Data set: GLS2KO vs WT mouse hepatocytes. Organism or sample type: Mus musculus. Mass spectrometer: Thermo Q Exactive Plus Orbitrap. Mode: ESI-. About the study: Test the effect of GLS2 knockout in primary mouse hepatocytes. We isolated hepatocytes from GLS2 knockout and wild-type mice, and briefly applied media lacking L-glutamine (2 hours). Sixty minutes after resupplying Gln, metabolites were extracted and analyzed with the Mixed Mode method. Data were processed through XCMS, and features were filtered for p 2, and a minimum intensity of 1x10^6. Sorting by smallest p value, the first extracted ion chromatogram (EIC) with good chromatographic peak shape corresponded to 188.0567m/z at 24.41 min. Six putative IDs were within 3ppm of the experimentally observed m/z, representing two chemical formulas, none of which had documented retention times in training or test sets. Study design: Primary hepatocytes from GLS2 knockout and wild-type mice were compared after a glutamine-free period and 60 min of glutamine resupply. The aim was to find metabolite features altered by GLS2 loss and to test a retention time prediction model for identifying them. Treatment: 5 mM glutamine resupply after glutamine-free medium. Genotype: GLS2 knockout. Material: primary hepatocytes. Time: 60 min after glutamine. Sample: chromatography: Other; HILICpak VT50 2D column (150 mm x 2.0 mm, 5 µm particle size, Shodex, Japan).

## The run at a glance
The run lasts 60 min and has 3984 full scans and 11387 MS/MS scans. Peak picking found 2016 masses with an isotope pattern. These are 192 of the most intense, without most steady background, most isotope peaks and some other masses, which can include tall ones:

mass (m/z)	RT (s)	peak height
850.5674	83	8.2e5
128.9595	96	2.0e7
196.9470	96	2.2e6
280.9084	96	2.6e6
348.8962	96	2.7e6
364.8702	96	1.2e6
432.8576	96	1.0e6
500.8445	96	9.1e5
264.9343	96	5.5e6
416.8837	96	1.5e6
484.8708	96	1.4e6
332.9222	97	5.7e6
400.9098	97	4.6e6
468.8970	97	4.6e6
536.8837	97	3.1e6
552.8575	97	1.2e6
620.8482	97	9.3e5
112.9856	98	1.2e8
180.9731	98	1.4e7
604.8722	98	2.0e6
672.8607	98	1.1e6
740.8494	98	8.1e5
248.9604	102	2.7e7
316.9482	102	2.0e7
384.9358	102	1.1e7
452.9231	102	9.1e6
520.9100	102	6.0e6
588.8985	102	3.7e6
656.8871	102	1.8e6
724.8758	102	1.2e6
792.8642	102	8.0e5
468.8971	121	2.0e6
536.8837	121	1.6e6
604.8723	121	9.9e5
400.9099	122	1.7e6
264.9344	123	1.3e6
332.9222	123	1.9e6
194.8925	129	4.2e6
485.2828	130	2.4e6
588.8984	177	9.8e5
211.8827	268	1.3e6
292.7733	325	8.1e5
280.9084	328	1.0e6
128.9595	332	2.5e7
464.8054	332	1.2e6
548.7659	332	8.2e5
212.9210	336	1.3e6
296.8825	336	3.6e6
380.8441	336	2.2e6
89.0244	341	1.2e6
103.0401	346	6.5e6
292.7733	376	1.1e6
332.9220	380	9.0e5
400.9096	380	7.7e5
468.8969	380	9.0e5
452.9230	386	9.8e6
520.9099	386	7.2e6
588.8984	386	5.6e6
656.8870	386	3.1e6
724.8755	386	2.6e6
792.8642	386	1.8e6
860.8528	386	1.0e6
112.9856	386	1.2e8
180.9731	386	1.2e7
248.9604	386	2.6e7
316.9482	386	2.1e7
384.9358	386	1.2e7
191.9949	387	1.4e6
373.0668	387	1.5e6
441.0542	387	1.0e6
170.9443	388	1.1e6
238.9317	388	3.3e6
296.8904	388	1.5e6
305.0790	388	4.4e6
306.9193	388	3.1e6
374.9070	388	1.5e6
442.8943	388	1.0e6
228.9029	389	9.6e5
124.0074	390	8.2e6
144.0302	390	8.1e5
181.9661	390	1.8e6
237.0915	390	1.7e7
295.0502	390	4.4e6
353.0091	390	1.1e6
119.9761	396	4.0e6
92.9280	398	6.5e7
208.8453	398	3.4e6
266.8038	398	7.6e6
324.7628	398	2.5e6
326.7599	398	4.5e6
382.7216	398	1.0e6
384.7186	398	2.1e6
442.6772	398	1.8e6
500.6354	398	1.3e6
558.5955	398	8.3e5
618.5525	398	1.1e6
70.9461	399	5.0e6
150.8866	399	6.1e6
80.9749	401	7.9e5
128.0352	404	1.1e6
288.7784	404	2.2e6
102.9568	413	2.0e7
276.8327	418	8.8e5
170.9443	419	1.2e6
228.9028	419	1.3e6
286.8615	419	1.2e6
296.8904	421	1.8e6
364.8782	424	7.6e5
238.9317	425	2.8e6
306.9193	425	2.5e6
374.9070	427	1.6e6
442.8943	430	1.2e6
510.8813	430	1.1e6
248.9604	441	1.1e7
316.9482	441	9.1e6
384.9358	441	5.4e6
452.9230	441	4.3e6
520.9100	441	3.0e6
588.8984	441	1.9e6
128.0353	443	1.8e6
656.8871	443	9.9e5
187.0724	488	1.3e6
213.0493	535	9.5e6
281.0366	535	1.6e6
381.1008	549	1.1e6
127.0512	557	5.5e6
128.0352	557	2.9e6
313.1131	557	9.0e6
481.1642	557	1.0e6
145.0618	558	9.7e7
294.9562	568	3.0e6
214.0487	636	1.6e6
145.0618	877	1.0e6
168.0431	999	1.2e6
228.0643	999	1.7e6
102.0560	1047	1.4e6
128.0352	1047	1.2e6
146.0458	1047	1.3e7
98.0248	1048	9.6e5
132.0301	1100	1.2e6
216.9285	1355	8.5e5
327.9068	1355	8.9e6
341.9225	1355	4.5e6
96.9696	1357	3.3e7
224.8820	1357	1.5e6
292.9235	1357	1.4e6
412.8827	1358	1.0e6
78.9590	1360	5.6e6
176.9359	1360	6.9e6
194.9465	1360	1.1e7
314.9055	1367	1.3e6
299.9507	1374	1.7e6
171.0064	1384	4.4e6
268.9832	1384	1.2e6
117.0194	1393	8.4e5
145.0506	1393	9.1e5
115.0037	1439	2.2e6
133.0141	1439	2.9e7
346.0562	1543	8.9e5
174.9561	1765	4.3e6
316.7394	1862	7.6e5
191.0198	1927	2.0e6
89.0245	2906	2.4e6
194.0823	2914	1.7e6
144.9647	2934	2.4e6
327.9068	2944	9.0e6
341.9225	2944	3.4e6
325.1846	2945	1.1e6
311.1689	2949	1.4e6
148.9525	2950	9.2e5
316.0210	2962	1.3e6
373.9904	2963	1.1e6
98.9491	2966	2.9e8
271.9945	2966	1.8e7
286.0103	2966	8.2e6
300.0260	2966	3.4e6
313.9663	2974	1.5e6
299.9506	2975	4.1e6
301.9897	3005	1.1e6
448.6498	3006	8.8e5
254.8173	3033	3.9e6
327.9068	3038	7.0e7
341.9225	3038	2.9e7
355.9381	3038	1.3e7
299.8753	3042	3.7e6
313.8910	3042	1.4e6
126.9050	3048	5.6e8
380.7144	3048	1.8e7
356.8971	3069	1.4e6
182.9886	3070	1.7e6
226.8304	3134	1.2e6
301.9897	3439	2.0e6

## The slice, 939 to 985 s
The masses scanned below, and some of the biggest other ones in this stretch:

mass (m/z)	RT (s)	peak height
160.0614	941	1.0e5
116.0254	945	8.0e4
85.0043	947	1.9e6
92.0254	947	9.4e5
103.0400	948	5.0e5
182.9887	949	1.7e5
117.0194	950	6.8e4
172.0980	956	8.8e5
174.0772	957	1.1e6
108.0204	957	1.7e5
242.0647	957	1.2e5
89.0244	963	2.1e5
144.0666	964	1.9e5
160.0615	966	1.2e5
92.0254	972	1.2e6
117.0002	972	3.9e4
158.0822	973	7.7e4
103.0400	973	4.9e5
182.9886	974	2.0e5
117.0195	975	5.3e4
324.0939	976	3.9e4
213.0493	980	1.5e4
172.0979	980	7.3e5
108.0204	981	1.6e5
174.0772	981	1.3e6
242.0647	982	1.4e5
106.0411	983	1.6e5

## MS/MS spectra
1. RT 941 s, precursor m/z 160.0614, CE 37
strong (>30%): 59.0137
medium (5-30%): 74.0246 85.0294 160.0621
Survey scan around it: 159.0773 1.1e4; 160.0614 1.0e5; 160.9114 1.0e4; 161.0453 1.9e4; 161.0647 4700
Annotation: Composition C6H10NO4-; not identified further. Estimated probability 1.00.
Peaks: 59.0137 = C2H3O2- | 74.0246 = C2H4NO2- | 85.0294 = C4H5O2- | 160.0621 = precursor

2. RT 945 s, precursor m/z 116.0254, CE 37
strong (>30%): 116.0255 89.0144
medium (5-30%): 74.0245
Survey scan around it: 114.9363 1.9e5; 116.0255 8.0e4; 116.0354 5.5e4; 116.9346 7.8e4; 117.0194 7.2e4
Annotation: Likely formula C6H3N3 ([M-H]-, ion C6H2N3-). Estimated probability 0.98.
Structure candidates for C6H3N3 [M-H]-, most likely first: prop-1-ene-1,1,3-tricarbonitrile, N#CCC=C(C#N)C#N (0.10) | 1H-pyrrole-3,4-dicarbonitrile, N#Cc1c[nH]cc1C#N (0.04) | 1H-pyrrole-2,3-dicarbonitrile, N#Cc1cc[nH]c1C#N (0.03) | not listed (0.83)

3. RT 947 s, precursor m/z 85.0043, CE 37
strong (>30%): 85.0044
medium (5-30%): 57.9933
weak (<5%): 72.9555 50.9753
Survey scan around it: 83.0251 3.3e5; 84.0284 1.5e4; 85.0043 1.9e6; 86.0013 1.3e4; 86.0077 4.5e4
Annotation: Likely formula C2H2N2O2 ([M-H]-, ion C2HN2O2-). Estimated probability 0.93.
Peaks: 57.9933 = CNO2- | 85.0044 = precursor
Structure candidates for C2H2N2O2 [M-H]-, most likely first: 1-cyano-N-hydroxyformamide, N#CC(=O)NO (0.28) | not listed (0.72)

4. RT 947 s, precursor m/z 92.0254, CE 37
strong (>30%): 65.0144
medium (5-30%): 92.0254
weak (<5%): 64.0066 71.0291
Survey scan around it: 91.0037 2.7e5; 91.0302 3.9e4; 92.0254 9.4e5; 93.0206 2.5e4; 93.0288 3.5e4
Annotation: Composition C4H2N3-; not identified further. Possibly formed in the source. Estimated probability 0.99.
Peaks: 65.0144 = C3HN2- | 92.0254 = precursor

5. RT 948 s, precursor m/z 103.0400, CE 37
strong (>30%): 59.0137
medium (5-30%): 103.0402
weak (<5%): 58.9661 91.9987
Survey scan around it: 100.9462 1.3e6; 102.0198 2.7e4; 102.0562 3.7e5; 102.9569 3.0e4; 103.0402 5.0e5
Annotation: Composition C4H7O3-; not identified further. Estimated probability 1.00.
Peaks: 59.0137 = C2H3O2- | 103.0402 = precursor

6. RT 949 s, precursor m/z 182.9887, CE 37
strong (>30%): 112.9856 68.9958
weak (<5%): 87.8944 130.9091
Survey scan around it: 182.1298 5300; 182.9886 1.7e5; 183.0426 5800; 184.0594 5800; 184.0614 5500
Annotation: Composition C3HF6O2-; not identified further. Estimated probability 0.98.
Peaks: 68.9958 = CF3- | 112.9856 = C2F3O2-

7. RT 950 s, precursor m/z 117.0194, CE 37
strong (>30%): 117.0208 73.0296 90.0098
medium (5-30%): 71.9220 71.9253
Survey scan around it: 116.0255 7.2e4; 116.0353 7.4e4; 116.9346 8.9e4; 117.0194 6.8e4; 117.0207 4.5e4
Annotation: Composition C4H5O4-; not identified further. Estimated probability 1.00.
Peaks: 73.0296 = C3H5O2- | 117.0208 = precursor

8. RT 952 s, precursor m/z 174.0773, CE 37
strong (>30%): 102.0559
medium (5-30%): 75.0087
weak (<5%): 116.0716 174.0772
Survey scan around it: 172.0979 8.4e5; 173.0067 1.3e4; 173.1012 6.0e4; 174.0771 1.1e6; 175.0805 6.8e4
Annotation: Likely formula C7H13NO4 ([M-H]-, ion C7H12NO4-). Estimated probability 0.98. Class: Carboxylic acids and derivatives.
Peaks: 75.0087 = C2H3O3- | 102.0559 = C4H8NO2- | 174.0772 = precursor

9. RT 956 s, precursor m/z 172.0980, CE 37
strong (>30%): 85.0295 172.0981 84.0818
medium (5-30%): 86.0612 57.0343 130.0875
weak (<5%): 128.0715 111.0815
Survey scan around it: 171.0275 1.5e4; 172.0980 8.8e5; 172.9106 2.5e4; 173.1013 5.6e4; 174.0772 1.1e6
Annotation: Likely formula C8H15NO3 ([M-H]-, ion C8H14NO3-). Estimated probability 0.99.
Peaks: 57.0343 = C3H5O- | 84.0818 = C5H10N- | 85.0295 = C4H5O2- | 86.0612 = C4H8NO- | 130.0875 = C6H12NO2- | 172.0981 = precursor
Structure candidates for C8H15NO3 [M-H]-, most likely first: CC(C)(C(=O)O)N1CCOCC1 (0.33) | not listed (0.67)

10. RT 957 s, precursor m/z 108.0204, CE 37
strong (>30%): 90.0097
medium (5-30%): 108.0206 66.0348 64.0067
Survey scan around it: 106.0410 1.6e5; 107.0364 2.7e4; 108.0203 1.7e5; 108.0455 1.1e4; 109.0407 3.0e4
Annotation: Likely formula C4H3N3O ([M-H]-, ion C4H2N3O-). Estimated probability 0.80.
Peaks: 90.0097 = C4N3- | 108.0206 = precursor

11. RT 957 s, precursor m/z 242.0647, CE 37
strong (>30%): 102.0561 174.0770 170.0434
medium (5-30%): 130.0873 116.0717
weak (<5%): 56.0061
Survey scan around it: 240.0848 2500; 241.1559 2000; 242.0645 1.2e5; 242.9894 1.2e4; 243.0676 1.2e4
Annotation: Likely formula C7H13NO4 ([M-H+HCOONa]-, ion C8H13NNaO6-). This ion alone may not settle the call. Estimated probability 0.92.
Peaks: 102.0561 = C4H8NO2- | 116.0717 = C5H10NO2- | 130.0873 = C6H12NO2- | 170.0434 = C5H9NNaO4- | 174.0770 = C7H12NO4-

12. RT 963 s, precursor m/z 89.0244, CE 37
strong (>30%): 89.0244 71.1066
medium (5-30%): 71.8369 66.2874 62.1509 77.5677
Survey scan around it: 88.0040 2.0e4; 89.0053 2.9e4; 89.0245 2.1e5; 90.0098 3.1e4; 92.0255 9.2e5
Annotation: Composition C3H5O3-; not identified further. A better scan would help confirm this.

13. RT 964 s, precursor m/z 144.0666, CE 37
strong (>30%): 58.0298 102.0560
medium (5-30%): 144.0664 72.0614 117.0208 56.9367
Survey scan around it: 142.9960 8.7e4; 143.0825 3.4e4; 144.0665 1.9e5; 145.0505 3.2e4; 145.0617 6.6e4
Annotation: Likely formula C6H11NO3 ([M-H]-, ion C6H10NO3-). Estimated probability 0.99. Class: Carboxylic acids and derivatives.
Peaks: 58.0298 = C2H4NO- | 102.0560 = C4H8NO2- | 144.0664 = precursor
Structure candidates for C6H11NO3 [M-H]-, most likely first: 4-acetamidobutanoate, CC(=O)NCCCC(=O)O (0.31) | 3-acetamidobutanoic acid, CC(=O)NC(C)CC(=O)O (0.12) | 2-acetamidobutanoic acid, CCC(NC(C)=O)C(=O)O (0.06) | not listed (0.51)

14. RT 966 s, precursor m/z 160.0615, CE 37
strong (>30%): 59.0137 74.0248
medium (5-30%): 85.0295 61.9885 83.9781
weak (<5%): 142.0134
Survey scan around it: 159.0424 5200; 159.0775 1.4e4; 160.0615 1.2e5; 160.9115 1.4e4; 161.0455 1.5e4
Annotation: Composition C6H10NO4-; not identified further. Estimated probability 1.00.
Peaks: 59.0137 = C2H3O2- | 74.0248 = C2H4NO2- | 85.0295 = C4H5O2-

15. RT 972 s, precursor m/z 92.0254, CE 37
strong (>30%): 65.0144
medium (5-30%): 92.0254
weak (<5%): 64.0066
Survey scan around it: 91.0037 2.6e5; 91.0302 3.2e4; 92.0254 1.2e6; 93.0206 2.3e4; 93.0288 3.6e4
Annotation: Composition C4H2N3-; not identified further. Possibly formed in the source. Estimated probability 1.00.
Peaks: 65.0144 = C3HN2- | 92.0254 = precursor

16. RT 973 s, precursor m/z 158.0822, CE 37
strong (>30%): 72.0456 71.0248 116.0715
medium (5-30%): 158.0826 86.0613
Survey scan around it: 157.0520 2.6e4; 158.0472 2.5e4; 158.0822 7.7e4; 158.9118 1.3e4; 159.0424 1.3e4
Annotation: Likely formula C7H13NO3 ([M-H]-, ion C7H12NO3-). Estimated probability 0.96.
Peaks: 72.0456 = C3H6NO- | 86.0613 = C4H8NO- | 116.0715 = C5H10NO2- | 158.0826 = precursor

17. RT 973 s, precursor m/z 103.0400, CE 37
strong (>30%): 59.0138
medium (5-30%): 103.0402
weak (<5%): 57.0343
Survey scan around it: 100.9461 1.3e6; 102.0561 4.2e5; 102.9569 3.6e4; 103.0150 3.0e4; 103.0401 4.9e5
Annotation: Composition C4H7O3-; not identified further. Estimated probability 1.00.
Peaks: 59.0138 = C2H3O2- | 103.0402 = precursor

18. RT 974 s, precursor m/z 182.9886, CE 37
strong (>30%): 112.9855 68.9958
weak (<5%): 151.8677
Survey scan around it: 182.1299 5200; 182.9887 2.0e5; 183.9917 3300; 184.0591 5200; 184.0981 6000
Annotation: Composition C3HF6O2-; not identified further. Estimated probability 0.92.
Peaks: 68.9958 = CF3- | 112.9855 = C2F3O2-

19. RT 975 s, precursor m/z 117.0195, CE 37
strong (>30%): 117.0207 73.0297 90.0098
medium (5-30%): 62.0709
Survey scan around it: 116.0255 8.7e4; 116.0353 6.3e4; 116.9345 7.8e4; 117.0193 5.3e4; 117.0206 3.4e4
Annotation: Composition C4H5O4-; not identified further. Estimated probability 1.00.
Peaks: 73.0297 = C3H5O2- | 117.0207 = precursor

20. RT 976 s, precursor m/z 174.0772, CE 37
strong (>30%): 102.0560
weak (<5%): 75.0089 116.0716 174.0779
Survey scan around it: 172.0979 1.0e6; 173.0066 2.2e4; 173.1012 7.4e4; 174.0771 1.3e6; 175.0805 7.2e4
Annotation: Likely formula C7H13NO4 ([M-H]-, ion C7H12NO4-). Estimated probability 0.98. Class: Carboxylic acids and derivatives.
Peaks: 75.0089 = C2H3O3- | 102.0560 = C4H8NO2- | 174.0779 = precursor

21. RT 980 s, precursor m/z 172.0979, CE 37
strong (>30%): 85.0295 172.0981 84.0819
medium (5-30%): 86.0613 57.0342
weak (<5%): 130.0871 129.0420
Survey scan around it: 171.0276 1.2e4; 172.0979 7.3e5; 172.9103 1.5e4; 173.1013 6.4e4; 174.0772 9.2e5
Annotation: Likely formula C8H15NO3 ([M-H]-, ion C8H14NO3-). Estimated probability 0.99.
Peaks: 57.0342 = C3H5O- | 84.0819 = C5H10N- | 85.0295 = C4H5O2- | 86.0613 = C4H8NO- | 172.0981 = precursor
Structure candidates for C8H15NO3 [M-H]-, most likely first: CC(C)(C(=O)O)N1CCOCC1 (0.33) | not listed (0.67)

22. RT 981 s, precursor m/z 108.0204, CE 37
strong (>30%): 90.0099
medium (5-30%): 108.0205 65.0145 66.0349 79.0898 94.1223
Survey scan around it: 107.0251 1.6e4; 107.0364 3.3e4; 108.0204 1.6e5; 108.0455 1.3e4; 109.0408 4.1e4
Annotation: Likely formula C4H3N3O ([M-H]-, ion C4H2N3O-). Estimated probability 0.97.
Peaks: 65.0145 = C3HN2- | 90.0099 = C4N3- | 108.0205 = precursor
Structure candidates for C4H3N3O [M-H]-, most likely first: 2-[amino(hydroxy)methylidene]propanedinitrile, N#CC(C#N)=C(N)O (0.20) | N#CCC(C#N)=NO (in silico) (0.11) | 2-[(hydroxyamino)methylidene]propanedinitrile, N#CC(C#N)=CNO (0.07) | not listed (0.62)

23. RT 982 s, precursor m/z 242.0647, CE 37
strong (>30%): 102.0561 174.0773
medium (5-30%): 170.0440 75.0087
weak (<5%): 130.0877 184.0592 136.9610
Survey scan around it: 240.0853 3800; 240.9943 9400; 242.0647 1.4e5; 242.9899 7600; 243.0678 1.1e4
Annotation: Likely formula C7H13NO4 ([M-H+HCOONa]-, ion C8H13NNaO6-). This ion alone may not settle the call. Estimated probability 0.92.
Peaks: 75.0087 = C2H3O3- | 102.0561 = C4H8NO2- | 130.0877 = C6H12NO2- | 170.0440 = C5H9NNaO4- | 174.0773 = C7H12NO4- | 184.0592 = C6H11NNaO4-

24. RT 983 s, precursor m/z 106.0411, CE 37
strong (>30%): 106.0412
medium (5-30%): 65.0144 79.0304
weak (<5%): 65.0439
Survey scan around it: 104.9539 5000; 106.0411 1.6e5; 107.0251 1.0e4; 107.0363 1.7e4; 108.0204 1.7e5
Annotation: Composition C5H4N3-; not identified further. Estimated probability 0.99.
Peaks: 65.0144 = C3HN2- | 79.0304 = C4H3N2- | 106.0412 = precursor

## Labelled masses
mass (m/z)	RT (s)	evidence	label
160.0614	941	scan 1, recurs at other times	C6H10NO4- (perhaps background, or a peak's tail)
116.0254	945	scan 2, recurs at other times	probably C6H3N3 [M-H]- (perhaps background, or a peak's tail)
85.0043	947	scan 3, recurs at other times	probably C2H2N2O2 [M-H]- (perhaps background, or a peak's tail)
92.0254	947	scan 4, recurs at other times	C4H2N3- (perhaps background, or a peak's tail)
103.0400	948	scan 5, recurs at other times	C4H7O3- (perhaps background, or a peak's tail)
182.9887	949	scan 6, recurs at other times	C3HF6O2- (perhaps background, or a peak's tail)
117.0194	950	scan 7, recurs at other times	C4H5O4- (perhaps background, or a peak's tail)
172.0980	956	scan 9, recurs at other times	probably C8H15NO3 [M-H]- (perhaps background, or a peak's tail)
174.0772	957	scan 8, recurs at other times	probably C7H13NO4 [M-H]- (perhaps background, or a peak's tail)
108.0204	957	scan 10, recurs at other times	probably C4H3N3O [M-H]- (perhaps background, or a peak's tail)
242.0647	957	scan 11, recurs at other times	probably C7H13NO4 [M-H+HCOONa]- (perhaps background, or a peak's tail)
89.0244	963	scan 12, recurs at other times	probably C3H5O3- (perhaps background, or a peak's tail)
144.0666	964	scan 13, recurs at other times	probably C6H11NO3 [M-H]- (perhaps background, or a peak's tail)
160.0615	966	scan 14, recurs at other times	C6H10NO4- (perhaps background, or a peak's tail)
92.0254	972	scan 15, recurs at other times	C4H2N3- (perhaps background, or a peak's tail)
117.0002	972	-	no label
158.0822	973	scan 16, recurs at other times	probably C7H13NO3 [M-H]- (perhaps background, or a peak's tail)
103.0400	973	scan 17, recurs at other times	C4H7O3- (perhaps background, or a peak's tail)
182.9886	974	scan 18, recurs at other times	C3HF6O2- (perhaps background, or a peak's tail)
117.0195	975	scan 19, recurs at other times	C4H5O4- (perhaps background, or a peak's tail)
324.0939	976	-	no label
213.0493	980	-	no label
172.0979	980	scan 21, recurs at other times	probably C8H15NO3 [M-H]- (perhaps background, or a peak's tail)
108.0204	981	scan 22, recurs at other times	probably C4H3N3O [M-H]- (perhaps background, or a peak's tail)
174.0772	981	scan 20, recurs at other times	probably C7H13NO4 [M-H]- (perhaps background, or a peak's tail)
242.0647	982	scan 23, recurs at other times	probably C7H13NO4 [M-H+HCOONa]- (perhaps background, or a peak's tail)
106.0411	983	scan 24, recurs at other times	C5H4N3- (perhaps background, or a peak's tail)